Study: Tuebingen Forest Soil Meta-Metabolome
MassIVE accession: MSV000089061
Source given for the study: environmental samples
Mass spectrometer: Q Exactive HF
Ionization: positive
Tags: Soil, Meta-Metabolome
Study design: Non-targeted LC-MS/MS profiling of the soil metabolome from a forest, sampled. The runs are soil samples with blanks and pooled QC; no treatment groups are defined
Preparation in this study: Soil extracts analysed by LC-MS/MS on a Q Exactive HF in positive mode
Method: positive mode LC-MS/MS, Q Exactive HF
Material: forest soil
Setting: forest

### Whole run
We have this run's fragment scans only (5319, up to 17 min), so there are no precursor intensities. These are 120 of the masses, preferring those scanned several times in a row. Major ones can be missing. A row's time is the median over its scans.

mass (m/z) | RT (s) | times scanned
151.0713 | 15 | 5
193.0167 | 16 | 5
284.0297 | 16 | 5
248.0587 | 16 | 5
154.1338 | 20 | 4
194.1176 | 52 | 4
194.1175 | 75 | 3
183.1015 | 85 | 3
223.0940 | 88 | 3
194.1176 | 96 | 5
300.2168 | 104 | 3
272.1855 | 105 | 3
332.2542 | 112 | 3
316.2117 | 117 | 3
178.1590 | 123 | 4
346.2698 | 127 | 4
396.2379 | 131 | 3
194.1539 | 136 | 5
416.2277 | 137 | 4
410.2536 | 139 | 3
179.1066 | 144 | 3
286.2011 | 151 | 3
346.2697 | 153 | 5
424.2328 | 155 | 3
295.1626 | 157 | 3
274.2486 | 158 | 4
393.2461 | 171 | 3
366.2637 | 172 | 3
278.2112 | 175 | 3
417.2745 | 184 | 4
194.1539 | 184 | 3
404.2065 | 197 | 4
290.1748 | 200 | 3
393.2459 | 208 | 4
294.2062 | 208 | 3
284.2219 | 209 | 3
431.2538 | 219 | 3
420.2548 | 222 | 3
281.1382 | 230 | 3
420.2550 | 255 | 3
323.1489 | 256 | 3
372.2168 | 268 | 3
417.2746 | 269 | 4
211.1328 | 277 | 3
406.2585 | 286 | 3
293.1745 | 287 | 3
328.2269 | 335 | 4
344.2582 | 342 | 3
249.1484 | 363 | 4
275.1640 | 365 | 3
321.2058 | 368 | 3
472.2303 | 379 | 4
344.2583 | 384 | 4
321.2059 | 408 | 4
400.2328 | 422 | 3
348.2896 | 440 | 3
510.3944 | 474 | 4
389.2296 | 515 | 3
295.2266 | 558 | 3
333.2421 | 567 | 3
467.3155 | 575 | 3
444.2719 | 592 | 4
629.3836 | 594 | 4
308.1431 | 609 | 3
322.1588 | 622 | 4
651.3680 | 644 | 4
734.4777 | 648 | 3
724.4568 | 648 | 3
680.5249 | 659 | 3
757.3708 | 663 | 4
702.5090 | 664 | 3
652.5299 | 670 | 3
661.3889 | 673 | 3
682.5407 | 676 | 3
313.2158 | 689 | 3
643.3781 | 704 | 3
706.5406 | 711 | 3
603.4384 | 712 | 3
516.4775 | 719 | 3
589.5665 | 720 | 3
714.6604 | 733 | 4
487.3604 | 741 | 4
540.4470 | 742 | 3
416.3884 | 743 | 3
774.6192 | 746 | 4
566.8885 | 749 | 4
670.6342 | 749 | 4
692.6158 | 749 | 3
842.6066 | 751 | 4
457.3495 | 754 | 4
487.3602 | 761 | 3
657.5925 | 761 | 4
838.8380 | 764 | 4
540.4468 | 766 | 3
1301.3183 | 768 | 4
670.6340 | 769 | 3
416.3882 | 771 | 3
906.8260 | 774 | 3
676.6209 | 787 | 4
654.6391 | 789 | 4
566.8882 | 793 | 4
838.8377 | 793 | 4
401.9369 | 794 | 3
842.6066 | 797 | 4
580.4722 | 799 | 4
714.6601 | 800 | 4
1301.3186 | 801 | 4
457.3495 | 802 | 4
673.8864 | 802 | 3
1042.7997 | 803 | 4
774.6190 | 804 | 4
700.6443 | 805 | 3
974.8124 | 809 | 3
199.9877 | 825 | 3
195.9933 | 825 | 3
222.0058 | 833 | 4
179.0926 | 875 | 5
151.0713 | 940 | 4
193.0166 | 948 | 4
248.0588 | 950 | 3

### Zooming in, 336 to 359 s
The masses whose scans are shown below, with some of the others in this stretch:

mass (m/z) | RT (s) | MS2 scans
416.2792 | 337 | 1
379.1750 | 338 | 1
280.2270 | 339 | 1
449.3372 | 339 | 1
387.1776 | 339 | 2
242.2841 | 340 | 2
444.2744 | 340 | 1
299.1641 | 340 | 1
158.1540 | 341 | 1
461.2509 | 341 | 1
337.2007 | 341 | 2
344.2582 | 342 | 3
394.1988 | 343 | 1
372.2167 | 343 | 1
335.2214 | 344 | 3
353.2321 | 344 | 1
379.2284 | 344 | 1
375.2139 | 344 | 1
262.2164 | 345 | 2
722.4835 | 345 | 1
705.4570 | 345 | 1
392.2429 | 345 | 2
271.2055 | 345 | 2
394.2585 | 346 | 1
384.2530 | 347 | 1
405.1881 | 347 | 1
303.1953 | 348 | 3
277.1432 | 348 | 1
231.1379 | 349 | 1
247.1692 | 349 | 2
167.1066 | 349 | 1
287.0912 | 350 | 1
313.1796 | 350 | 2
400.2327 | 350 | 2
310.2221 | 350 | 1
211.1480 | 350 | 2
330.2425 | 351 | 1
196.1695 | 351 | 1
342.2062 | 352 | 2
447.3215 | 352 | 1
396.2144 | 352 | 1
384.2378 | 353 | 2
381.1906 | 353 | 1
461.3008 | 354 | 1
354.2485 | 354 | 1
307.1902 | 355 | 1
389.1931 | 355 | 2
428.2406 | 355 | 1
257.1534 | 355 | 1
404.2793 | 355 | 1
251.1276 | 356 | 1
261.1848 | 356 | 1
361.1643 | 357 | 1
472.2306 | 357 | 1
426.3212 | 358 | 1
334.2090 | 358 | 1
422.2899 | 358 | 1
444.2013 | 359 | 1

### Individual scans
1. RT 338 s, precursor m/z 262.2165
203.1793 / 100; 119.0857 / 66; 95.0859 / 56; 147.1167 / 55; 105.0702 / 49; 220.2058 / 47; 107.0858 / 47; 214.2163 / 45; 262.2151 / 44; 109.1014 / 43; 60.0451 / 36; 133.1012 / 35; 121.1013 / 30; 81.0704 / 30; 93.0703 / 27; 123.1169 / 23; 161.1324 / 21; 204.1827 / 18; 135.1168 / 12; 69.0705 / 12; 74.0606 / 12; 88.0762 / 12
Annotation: Composition C17H28NO+; not identified further.
Peaks: 60.0451 = C2H6NO+ | 69.0705 = C5H9+ | 74.0606 = C3H8NO+ | 81.0704 = C6H9+ | 88.0762 = C4H10NO+ | 93.0703 = C7H9+ | 95.0859 = C7H11+ | 105.0702 = C8H9+ | 107.0858 = C8H11+ | 109.1014 = C8H13+ | 119.0857 = C9H11+ | 161.1324 = C12H17+ | 203.1793 = C15H23+ (C2H5NO lost) | 220.2058 = C15H26N+ (C2H2O lost) | 262.2151 = C17H28NO+ precursor

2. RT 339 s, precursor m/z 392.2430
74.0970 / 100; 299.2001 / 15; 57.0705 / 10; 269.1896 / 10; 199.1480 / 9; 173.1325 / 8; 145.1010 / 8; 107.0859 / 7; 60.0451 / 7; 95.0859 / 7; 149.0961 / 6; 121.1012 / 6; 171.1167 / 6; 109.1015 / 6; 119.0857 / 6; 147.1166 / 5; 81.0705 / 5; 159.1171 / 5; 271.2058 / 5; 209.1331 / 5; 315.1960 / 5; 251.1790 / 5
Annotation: Composition C22H34NO5+; not identified further.
Peaks: 57.0705 = C4H9+ | 60.0451 = C2H6NO+ | 74.0970 = C4H12N+ | 81.0705 = C6H9+ | 95.0859 = C7H11+ | 107.0859 = C8H11+ | 109.1015 = C8H13+ | 119.0857 = C9H11+ | 171.1167 = C13H15+ | 199.1480 = C15H19+ | 209.1331 = C16H17+ | 251.1790 = C19H23+ | 269.1896 = C19H25O+ | 271.2058 = C19H27O+ | 299.2001 = C20H27O2+ (C2H7NO3 lost) | 315.1960 = C20H27O3+ (C2H7NO2 lost)

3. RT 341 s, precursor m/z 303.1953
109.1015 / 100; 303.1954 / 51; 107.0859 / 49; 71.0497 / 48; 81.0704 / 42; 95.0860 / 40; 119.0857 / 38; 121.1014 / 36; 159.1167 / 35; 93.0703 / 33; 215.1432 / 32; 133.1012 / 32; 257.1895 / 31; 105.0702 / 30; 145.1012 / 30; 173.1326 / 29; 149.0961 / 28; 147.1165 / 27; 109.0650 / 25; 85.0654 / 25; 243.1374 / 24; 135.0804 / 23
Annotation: Composition C19H27O3+; not identified further.
Peaks: 71.0497 = C4H7O+ | 81.0704 = C6H9+ | 85.0654 = C5H9O+ | 93.0703 = C7H9+ | 95.0860 = C7H11+ | 105.0702 = C8H9+ | 107.0859 = C8H11+ | 109.0650 = C7H9O+ | 109.1015 = C8H13+ | 119.0857 = C9H11+ | 135.0804 = C9H11O+ | 215.1432 = C15H19O+ (C4H8O2 lost) | 243.1374 = C16H19O2+ (C3H8O lost) | 257.1895 = C18H25O+ (CH2O2 lost) | 303.1954 = C19H27O3+ precursor

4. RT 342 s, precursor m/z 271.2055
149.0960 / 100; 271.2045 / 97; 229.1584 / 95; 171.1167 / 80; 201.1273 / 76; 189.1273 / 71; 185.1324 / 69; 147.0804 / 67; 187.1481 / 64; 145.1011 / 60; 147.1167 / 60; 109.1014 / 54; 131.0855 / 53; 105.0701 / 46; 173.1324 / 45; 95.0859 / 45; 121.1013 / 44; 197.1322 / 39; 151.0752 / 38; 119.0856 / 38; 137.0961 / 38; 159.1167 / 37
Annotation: Composition C19H27O+; not identified further.
Peaks: 95.0859 = C7H11+ | 105.0701 = C8H9+ | 109.1014 = C8H13+ | 119.0856 = C9H11+ | 137.0961 = C9H13O+ | 147.0804 = C10H11O+ | 171.1167 = C13H15+ | 185.1324 = C14H17+ (C5H10O lost) | 187.1481 = C14H19+ (C5H8O lost) | 189.1273 = C13H17O+ (C6H10 lost) | 197.1322 = C15H17+ (C4H10O lost) | 201.1273 = C14H17O+ (C5H10 lost) | 229.1584 = C16H21O+ (C3H6 lost) | 271.2045 = C19H27O+ precursor

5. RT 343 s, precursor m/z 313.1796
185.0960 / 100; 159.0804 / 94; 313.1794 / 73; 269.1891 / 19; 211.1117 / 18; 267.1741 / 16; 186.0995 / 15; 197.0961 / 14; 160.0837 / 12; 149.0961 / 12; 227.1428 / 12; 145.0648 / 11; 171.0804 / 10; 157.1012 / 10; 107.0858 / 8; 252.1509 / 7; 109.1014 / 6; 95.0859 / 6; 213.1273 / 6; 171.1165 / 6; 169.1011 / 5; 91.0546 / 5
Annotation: Composition C20H25O3+; not identified further. Likely class: Prenol lipids.
Peaks: 91.0546 = C7H7+ | 95.0859 = C7H11+ | 107.0858 = C8H11+ | 109.1014 = C8H13+ | 145.0648 = C10H9O+ | 157.1012 = C12H13+ | 159.0804 = C11H11O+ | 169.1011 = C13H13+ | 171.0804 = C12H11O+ | 171.1165 = C13H15+ | 185.0960 = C13H13O+ | 197.0961 = C14H13O+ | 211.1117 = C15H15O+ | 213.1273 = C15H17O+ | 227.1428 = C16H19O+ (C4H6O2 lost) | 267.1741 = C19H23O+ (CH2O2 lost) | 313.1794 = C20H25O3+ precursor

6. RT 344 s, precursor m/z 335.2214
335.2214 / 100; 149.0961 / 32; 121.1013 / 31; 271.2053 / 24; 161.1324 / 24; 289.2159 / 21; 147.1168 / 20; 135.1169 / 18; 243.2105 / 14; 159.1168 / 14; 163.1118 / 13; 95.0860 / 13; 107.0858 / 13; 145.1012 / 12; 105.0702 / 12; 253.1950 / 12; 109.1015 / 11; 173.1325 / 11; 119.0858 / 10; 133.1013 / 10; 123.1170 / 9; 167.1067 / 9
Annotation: Composition C20H31O4+; not identified further.
Peaks: 95.0860 = C7H11+ | 105.0702 = C8H9+ | 107.0858 = C8H11+ | 109.1015 = C8H13+ | 119.0858 = C9H11+ | 161.1324 = C12H17+ | 163.1118 = C11H15O+ | 167.1067 = C10H15O2+ | 243.2105 = C18H27+ (C2H4O4 lost) | 253.1950 = C19H25+ | 271.2053 = C19H27O+ (CH2O2 + H2O lost) | 289.2159 = C19H29O2+ (CH2O2 lost) | 335.2214 = C20H31O4+ precursor

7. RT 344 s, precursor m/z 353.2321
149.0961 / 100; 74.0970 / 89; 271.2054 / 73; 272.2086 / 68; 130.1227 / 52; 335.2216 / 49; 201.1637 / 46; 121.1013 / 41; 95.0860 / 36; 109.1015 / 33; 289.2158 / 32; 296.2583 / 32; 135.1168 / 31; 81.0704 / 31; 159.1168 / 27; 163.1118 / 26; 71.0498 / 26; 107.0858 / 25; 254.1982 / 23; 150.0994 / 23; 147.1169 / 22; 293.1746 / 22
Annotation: Likely formula C20H32O5 ([M+H]+, ion C20H33O5+).
Peaks: 71.0498 = C4H7O+ | 81.0704 = C6H9+ | 95.0860 = C7H11+ | 107.0858 = C8H11+ | 109.1015 = C8H13+ | 163.1118 = C11H15O+ | 201.1637 = C15H21+ | 271.2054 = C19H27O+ | 289.2158 = C19H29O2+ (CH2O2 + H2O lost) | 293.1746 = C17H25O4+ (C3H8O lost) | 335.2216 = C20H31O4+ (H2O lost)

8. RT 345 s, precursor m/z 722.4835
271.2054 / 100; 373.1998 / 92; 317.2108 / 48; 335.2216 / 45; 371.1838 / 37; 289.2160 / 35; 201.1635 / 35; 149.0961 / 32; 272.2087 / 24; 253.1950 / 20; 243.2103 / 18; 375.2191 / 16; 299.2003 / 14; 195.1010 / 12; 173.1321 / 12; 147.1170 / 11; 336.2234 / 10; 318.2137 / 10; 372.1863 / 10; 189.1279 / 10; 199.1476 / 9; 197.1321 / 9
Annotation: Elutes with scan 7, and together they fit one molecule, C20H32O5, as [M+H]+ there and [2M+NH4]+ here. The ion is then C40H68NO10+.
Peaks: 189.1279 = C13H17O+ | 195.1010 = C11H15O3+ | 197.1321 = C15H17+ | 199.1476 = C15H19+ | 201.1635 = C15H21+ | 243.2103 = C18H27+ | 253.1950 = C19H25+ | 271.2054 = C19H27O+ | 289.2160 = C19H29O2+ | 299.2003 = C20H27O2+ | 317.2108 = C20H29O3+ | 335.2216 = C20H31O4+ | 375.2191 = C25H29NO2+•

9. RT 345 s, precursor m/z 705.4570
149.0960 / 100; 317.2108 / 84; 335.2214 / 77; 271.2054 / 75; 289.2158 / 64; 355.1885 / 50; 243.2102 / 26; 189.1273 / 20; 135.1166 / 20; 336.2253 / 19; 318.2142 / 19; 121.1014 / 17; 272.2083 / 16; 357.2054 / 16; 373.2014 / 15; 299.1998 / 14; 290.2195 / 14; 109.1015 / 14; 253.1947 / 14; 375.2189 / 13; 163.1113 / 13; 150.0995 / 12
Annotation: Elutes with scan 7, and together they fit one molecule, C20H32O5, as [M+H]+ there and [2M+H]+ here. The ion is then C40H65O10+.
Peaks: 109.1015 = C8H13+ | 163.1113 = C11H15O+ | 189.1273 = C13H17O+ | 243.2102 = C18H27+ | 253.1947 = C19H25+ | 271.2054 = C19H27O+ | 289.2158 = C19H29O2+ | 317.2108 = C20H29O3+ | 335.2214 = C20H31O4+ | 373.2014 = C22H29O5+

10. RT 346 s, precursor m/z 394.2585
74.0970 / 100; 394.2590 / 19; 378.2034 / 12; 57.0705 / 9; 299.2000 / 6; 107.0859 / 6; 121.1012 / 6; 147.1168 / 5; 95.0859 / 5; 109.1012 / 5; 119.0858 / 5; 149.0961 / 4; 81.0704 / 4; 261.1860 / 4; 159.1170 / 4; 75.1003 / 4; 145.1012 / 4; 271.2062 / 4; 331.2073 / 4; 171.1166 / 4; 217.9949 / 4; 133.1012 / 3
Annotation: Composition C22H36NO5+; not identified further. Likely class: Prenol lipids.
Peaks: 57.0705 = C4H9+ | 74.0970 = C4H12N+ | 81.0704 = C6H9+ | 95.0859 = C7H11+ | 107.0859 = C8H11+ | 109.1012 = C8H13+ | 119.0858 = C9H11+ | 261.1860 = C17H25O2+ | 394.2590 = C22H36NO5+ precursor

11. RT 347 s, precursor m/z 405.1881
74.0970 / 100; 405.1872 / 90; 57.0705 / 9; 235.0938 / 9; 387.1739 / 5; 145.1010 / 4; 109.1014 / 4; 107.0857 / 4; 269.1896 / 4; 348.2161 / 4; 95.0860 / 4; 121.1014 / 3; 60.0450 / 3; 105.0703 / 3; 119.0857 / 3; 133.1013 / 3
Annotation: Tentative composition C20H30NaO7+. Much of the strong signal is not assigned to this ion.

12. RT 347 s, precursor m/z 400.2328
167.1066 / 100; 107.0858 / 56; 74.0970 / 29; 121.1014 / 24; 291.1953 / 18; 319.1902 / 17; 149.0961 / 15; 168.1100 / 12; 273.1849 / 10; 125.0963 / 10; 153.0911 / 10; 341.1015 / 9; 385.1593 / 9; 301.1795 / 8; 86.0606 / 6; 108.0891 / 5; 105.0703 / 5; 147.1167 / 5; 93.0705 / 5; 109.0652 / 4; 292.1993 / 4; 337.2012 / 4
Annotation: Composition C20H34NO7+; not identified further.
Peaks: 93.0705 = C7H9+ | 105.0703 = C8H9+ | 107.0858 = C8H11+ | 109.0652 = C7H9O+ | 125.0963 = C8H13O+ | 153.0911 = C9H13O2+ | 167.1066 = C10H15O2+ | 273.1849 = C18H25O2+ | 291.1953 = C18H27O3+ | 301.1795 = C19H25O3+ | 319.1902 = C19H27O4+ | 337.2012 = C19H29O5+ (CH5NO2 lost)

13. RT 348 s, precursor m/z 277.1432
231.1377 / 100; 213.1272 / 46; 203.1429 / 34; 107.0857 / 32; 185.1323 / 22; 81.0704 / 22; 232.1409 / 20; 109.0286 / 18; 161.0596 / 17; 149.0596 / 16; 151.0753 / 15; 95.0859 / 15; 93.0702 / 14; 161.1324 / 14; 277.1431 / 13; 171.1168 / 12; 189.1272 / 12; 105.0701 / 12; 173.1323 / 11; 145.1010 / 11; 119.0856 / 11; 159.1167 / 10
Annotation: Composition C16H21O4+; not identified further.
Peaks: 81.0704 = C6H9+ | 93.0702 = C7H9+ | 95.0859 = C7H11+ | 105.0701 = C8H9+ | 107.0857 = C8H11+ | 109.0286 = C6H5O2+ | 119.0856 = C9H11+ | 149.0596 = C9H9O2+ | 151.0753 = C9H11O2+ | 161.0596 = C10H9O2+ | 161.1324 = C12H17+ | 171.1168 = C13H15+ | 185.1323 = C14H17+ (C2H4O4 lost) | 189.1272 = C13H17O+ (C3H4O3 lost) | 203.1429 = C14H19O+ (C2H2O3 lost) | 213.1272 = C15H17O+ (CH2O2 + H2O lost) | 231.1377 = C15H19O2+ (CH2O2 lost) | 277.1431 = C16H21O4+ precursor

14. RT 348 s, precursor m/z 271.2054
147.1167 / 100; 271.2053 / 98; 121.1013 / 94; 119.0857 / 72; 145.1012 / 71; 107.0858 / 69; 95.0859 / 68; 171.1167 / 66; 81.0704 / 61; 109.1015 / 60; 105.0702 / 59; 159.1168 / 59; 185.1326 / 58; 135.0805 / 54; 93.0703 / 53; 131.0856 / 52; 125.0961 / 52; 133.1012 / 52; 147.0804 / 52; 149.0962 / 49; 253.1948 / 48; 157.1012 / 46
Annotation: Composition C19H27O+; not identified further.
Peaks: 81.0704 = C6H9+ | 93.0703 = C7H9+ | 95.0859 = C7H11+ | 105.0702 = C8H9+ | 107.0858 = C8H11+ | 109.1015 = C8H13+ | 119.0857 = C9H11+ | 125.0961 = C8H13O+ | 135.0805 = C9H11O+ | 147.0804 = C10H11O+ | 157.1012 = C12H13+ | 171.1167 = C13H15+ | 185.1326 = C14H17+ (C5H10O lost) | 253.1948 = C19H25+ (H2O lost) | 271.2053 = C19H27O+ precursor

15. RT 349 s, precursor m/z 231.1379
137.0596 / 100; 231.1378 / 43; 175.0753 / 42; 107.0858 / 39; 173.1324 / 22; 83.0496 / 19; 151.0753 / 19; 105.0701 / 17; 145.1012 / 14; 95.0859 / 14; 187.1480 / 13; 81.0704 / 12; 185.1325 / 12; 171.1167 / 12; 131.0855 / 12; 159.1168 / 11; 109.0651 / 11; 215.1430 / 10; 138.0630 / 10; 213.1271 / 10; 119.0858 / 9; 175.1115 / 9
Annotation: Composition C15H19O2+; not identified further.
Peaks: 81.0704 = C6H9+ | 83.0496 = C5H7O+ | 95.0859 = C7H11+ | 105.0701 = C8H9+ | 107.0858 = C8H11+ | 109.0651 = C7H9O+ | 119.0858 = C9H11+ | 137.0596 = C8H9O2+ (C7H10 lost) | 151.0753 = C9H11O2+ (C6H8 lost) | 171.1167 = C13H15+ (C2H4O2 lost) | 175.0753 = C11H11O2+ (C4H8 lost) | 175.1115 = C12H15O+ (C3H4O lost) | 185.1325 = C14H17+ (CH2O2 lost) | 187.1480 = C14H19+ (CO2 lost) | 213.1271 = C15H17O+ (H2O lost) | 231.1378 = C15H19O2+ precursor

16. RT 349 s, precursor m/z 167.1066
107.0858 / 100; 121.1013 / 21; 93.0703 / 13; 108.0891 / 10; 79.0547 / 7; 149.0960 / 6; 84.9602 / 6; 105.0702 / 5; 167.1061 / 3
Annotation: Composition C10H15O2+; not identified further.
Peaks: 79.0547 = C6H7+ (C4H8O2 lost) | 93.0703 = C7H9+ (C3H6O2 lost) | 105.0702 = C8H9+ (C2H6O2 lost) | 107.0858 = C8H11+ (C2H4O2 lost) | 167.1061 = C10H15O2+ precursor

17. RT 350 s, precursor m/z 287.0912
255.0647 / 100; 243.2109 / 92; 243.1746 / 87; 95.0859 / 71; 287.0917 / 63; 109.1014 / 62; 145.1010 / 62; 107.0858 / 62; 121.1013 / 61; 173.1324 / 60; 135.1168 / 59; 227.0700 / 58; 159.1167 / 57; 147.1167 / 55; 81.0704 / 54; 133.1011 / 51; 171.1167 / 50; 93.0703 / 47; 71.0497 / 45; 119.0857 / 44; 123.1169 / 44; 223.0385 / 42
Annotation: Tentative composition C16H15O5+.

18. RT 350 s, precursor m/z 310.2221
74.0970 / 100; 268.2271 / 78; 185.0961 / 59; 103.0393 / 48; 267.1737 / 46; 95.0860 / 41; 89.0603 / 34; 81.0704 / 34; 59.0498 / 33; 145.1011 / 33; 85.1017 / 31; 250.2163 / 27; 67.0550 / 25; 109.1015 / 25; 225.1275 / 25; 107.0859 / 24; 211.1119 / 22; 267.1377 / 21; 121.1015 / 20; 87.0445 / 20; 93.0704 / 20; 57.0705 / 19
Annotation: Composition C14H32NO6+; not identified further. A better scan would help confirm this.
Peaks: 57.0705 = C4H9+ | 59.0498 = C3H7O+ | 67.0550 = C5H7+ | 81.0704 = C6H9+ | 85.1017 = C6H13+ | 87.0445 = C4H7O2+ | 89.0603 = C4H9O2+ | 93.0704 = C7H9+ | 95.0860 = C7H11+ | 103.0393 = C4H7O3+ | 107.0859 = C8H11+ | 109.1015 = C8H13+

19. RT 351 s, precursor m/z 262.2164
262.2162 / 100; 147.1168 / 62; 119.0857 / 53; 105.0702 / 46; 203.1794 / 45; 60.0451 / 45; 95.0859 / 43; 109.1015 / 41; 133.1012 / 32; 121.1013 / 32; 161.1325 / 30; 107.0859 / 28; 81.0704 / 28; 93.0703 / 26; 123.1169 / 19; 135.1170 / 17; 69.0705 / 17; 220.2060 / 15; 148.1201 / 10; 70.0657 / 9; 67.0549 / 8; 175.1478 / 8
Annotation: Composition C17H28NO+; not identified further.
Peaks: 60.0451 = C2H6NO+ | 67.0549 = C5H7+ | 69.0705 = C5H9+ | 70.0657 = C4H8N+ | 81.0704 = C6H9+ | 93.0703 = C7H9+ | 95.0859 = C7H11+ | 105.0702 = C8H9+ | 107.0859 = C8H11+ | 109.1015 = C8H13+ | 119.0857 = C9H11+ | 161.1325 = C12H17+ | 175.1478 = C13H19+ (C4H9NO lost) | 203.1794 = C15H23+ (C2H5NO lost) | 220.2060 = C15H26N+ (C2H2O lost) | 262.2162 = C17H28NO+ precursor

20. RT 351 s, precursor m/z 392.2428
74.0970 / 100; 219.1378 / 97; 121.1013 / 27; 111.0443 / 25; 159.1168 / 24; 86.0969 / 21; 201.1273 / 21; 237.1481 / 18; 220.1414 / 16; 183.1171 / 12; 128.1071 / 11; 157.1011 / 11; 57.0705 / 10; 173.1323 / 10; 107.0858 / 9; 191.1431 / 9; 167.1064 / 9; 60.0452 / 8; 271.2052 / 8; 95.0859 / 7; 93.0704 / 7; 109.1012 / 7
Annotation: Tentative composition C22H34NO5+.
Peaks: 57.0705 = C4H9+ | 60.0452 = C2H6NO+ | 74.0970 = C4H12N+ | 86.0969 = C5H12N+ | 93.0704 = C7H9+ | 95.0859 = C7H11+ | 107.0858 = C8H11+ | 109.1012 = C8H13+ | 111.0443 = C6H7O2+ | 128.1071 = C7H14NO+ | 157.1011 = C12H13+ | 167.1064 = C10H15O2+ | 183.1171 = C14H15+ | 191.1431 = C13H19O+ | 201.1273 = C14H17O+ | 219.1378 = C14H19O2+ | 237.1481 = C14H21O3+ | 271.2052 = C19H27O+

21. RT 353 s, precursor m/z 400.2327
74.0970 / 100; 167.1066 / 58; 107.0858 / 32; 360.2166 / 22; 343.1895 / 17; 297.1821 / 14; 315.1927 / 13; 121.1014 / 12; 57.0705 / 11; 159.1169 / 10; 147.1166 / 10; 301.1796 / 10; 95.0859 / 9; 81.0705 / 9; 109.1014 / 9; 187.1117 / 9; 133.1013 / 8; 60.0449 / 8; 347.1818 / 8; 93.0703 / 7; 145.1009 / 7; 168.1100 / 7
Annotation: Composition C20H34NO7+; not identified further.
Peaks: 57.0705 = C4H9+ | 81.0705 = C6H9+ | 93.0703 = C7H9+ | 95.0859 = C7H11+ | 107.0858 = C8H11+ | 109.1014 = C8H13+ | 167.1066 = C10H15O2+ | 187.1117 = C13H15O+ | 301.1796 = C19H25O3+

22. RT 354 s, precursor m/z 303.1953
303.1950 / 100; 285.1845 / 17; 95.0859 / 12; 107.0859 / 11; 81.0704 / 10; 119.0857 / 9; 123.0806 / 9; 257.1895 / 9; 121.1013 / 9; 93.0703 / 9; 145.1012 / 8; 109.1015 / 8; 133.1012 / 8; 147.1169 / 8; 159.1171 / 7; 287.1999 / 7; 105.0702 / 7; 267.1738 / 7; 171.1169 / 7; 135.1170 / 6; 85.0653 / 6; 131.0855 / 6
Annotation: Level 3: related to the [M+H-H2O]+ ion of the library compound, C=C1CCC2C(C)(C(=O)O)CCCC2(C)C1CCC(=CCO)CO, with -CH4 (-16.0313 Da). Ion formula C19H27O3+. The scaffold is a hypothesis.
Peaks: 81.0704 = C6H9+ | 93.0703 = C7H9+ | 95.0859 = C7H11+ | 105.0702 = C8H9+ | 107.0859 = C8H11+ | 109.1015 = C8H13+ | 119.0857 = C9H11+ | 171.1169 = C13H15+ | 257.1895 = C18H25O+ (CH2O2 lost) | 267.1738 = C19H23O+ (2 H2O lost) | 285.1845 = C19H25O2+ (H2O lost) | 303.1950 = C19H27O3+ precursor

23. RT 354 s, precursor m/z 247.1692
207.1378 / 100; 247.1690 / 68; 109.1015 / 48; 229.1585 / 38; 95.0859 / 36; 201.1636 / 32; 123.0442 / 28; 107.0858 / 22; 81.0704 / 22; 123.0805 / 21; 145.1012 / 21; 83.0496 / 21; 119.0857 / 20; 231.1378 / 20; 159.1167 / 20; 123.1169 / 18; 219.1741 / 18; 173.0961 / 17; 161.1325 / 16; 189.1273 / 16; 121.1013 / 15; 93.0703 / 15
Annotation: Composition C16H23O2+; not identified further.
Peaks: 81.0704 = C6H9+ | 83.0496 = C5H7O+ | 93.0703 = C7H9+ | 95.0859 = C7H11+ | 107.0858 = C8H11+ | 109.1015 = C8H13+ | 119.0857 = C9H11+ | 123.0442 = C7H7O2+ | 123.0805 = C8H11O+ | 161.1325 = C12H17+ (C4H6O2 lost) | 173.0961 = C12H13O+ (C4H10O lost) | 189.1273 = C13H17O+ (C3H6O lost) | 201.1636 = C15H21+ (CH2O2 lost) | 207.1378 = C13H19O2+ (C3H4 lost) | 219.1741 = C15H23O+ (CO lost) | 229.1585 = C16H21O+ (H2O lost) | 231.1378 = C15H19O2+ (CH4 lost) | 247.1690 = C16H23O2+ precursor

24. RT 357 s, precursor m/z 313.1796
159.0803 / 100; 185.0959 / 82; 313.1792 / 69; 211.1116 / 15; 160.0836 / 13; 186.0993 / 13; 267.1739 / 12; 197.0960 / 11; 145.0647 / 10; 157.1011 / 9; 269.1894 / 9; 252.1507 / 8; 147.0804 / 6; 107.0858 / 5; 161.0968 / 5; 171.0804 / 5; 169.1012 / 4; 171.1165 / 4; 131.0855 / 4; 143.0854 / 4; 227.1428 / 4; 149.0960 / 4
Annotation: Composition C20H25O3+; not identified further.
Peaks: 107.0858 = C8H11+ | 145.0647 = C10H9O+ | 147.0804 = C10H11O+ | 157.1011 = C12H13+ | 159.0803 = C11H11O+ | 161.0968 = C11H13O+ | 169.1012 = C13H13+ | 171.0804 = C12H11O+ | 171.1165 = C13H15+ | 185.0959 = C13H13O+ | 197.0960 = C14H13O+ | 211.1116 = C15H15O+ | 267.1739 = C19H23O+ (CH2O2 lost) | 313.1792 = C20H25O3+ precursor

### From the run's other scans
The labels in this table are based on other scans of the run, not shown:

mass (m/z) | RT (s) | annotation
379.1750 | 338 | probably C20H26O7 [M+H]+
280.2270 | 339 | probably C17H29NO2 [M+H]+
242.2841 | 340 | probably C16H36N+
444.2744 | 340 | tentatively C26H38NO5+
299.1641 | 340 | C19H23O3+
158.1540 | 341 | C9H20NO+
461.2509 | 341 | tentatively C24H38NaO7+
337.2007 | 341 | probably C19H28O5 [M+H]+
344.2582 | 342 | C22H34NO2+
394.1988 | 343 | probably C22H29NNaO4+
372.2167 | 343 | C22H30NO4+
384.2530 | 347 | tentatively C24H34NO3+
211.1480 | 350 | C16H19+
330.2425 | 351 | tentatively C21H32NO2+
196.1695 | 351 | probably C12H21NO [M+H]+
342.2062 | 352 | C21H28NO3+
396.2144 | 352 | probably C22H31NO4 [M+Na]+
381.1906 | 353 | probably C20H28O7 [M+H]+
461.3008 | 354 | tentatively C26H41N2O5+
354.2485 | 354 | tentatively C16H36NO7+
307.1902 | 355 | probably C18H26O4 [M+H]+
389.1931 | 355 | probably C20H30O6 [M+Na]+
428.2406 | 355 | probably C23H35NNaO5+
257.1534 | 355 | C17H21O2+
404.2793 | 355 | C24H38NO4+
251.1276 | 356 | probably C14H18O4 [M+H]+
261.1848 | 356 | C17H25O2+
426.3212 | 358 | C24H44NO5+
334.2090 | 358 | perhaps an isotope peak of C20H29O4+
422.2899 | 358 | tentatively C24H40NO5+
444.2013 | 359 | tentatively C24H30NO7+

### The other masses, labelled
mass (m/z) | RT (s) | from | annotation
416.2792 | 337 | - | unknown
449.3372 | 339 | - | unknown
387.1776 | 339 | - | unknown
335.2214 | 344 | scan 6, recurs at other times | C20H31O4+ (perhaps background, or a peak's tail)
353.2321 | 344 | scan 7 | probably C20H32O5 [M+H]+
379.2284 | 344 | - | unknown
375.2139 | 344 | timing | probably [M+Na]+ of the molecule that gives 353.2321 (C20H32O5)
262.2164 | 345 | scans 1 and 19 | C17H28NO+
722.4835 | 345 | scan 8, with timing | probably [2M+NH4]+ of the molecule that gives 353.2321 (C20H32O5)
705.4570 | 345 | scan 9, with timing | probably [2M+H]+ of the molecule that gives 353.2321 (C20H32O5)
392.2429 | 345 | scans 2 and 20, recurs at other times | C22H34NO5+ (perhaps background, or a peak's tail)
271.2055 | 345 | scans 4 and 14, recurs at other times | C19H27O+ (perhaps background, or a peak's tail)
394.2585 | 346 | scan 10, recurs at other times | C22H36NO5+ (perhaps background, or a peak's tail)
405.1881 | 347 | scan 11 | tentatively C20H30NaO7+ (the spectrum may be mixed)
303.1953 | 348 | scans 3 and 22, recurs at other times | C19H27O3+ (perhaps background, or a peak's tail)
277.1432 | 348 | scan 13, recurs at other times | C16H21O4+ (perhaps background, or a peak's tail)
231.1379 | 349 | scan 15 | C15H19O2+
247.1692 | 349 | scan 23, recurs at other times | C16H23O2+ (perhaps background, or a peak's tail)
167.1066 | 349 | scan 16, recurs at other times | C10H15O2+ (perhaps background, or a peak's tail)
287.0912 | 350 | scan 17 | tentatively C16H15O5+
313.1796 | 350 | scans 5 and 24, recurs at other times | C20H25O3+ (perhaps background, or a peak's tail)
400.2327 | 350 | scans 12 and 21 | C20H34NO7+
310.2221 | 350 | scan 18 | probably C14H32NO6+
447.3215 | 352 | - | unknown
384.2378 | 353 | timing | probably [M+NH4]+ of the molecule that gives 389.1931 (C20H30O6)
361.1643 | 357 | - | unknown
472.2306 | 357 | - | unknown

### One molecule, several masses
- At 344 s, 4 masses probably come from one molecule, C20H32O5: 353.2321 [M+H]+, 375.2139 [M+Na]+, 705.4570 [2M+H]+ and 722.4835 [2M+NH4]+.
- At 355 s, 2 masses probably come from one molecule, C20H30O6: 389.1931 [M+Na]+ and 384.2378 [M+NH4]+.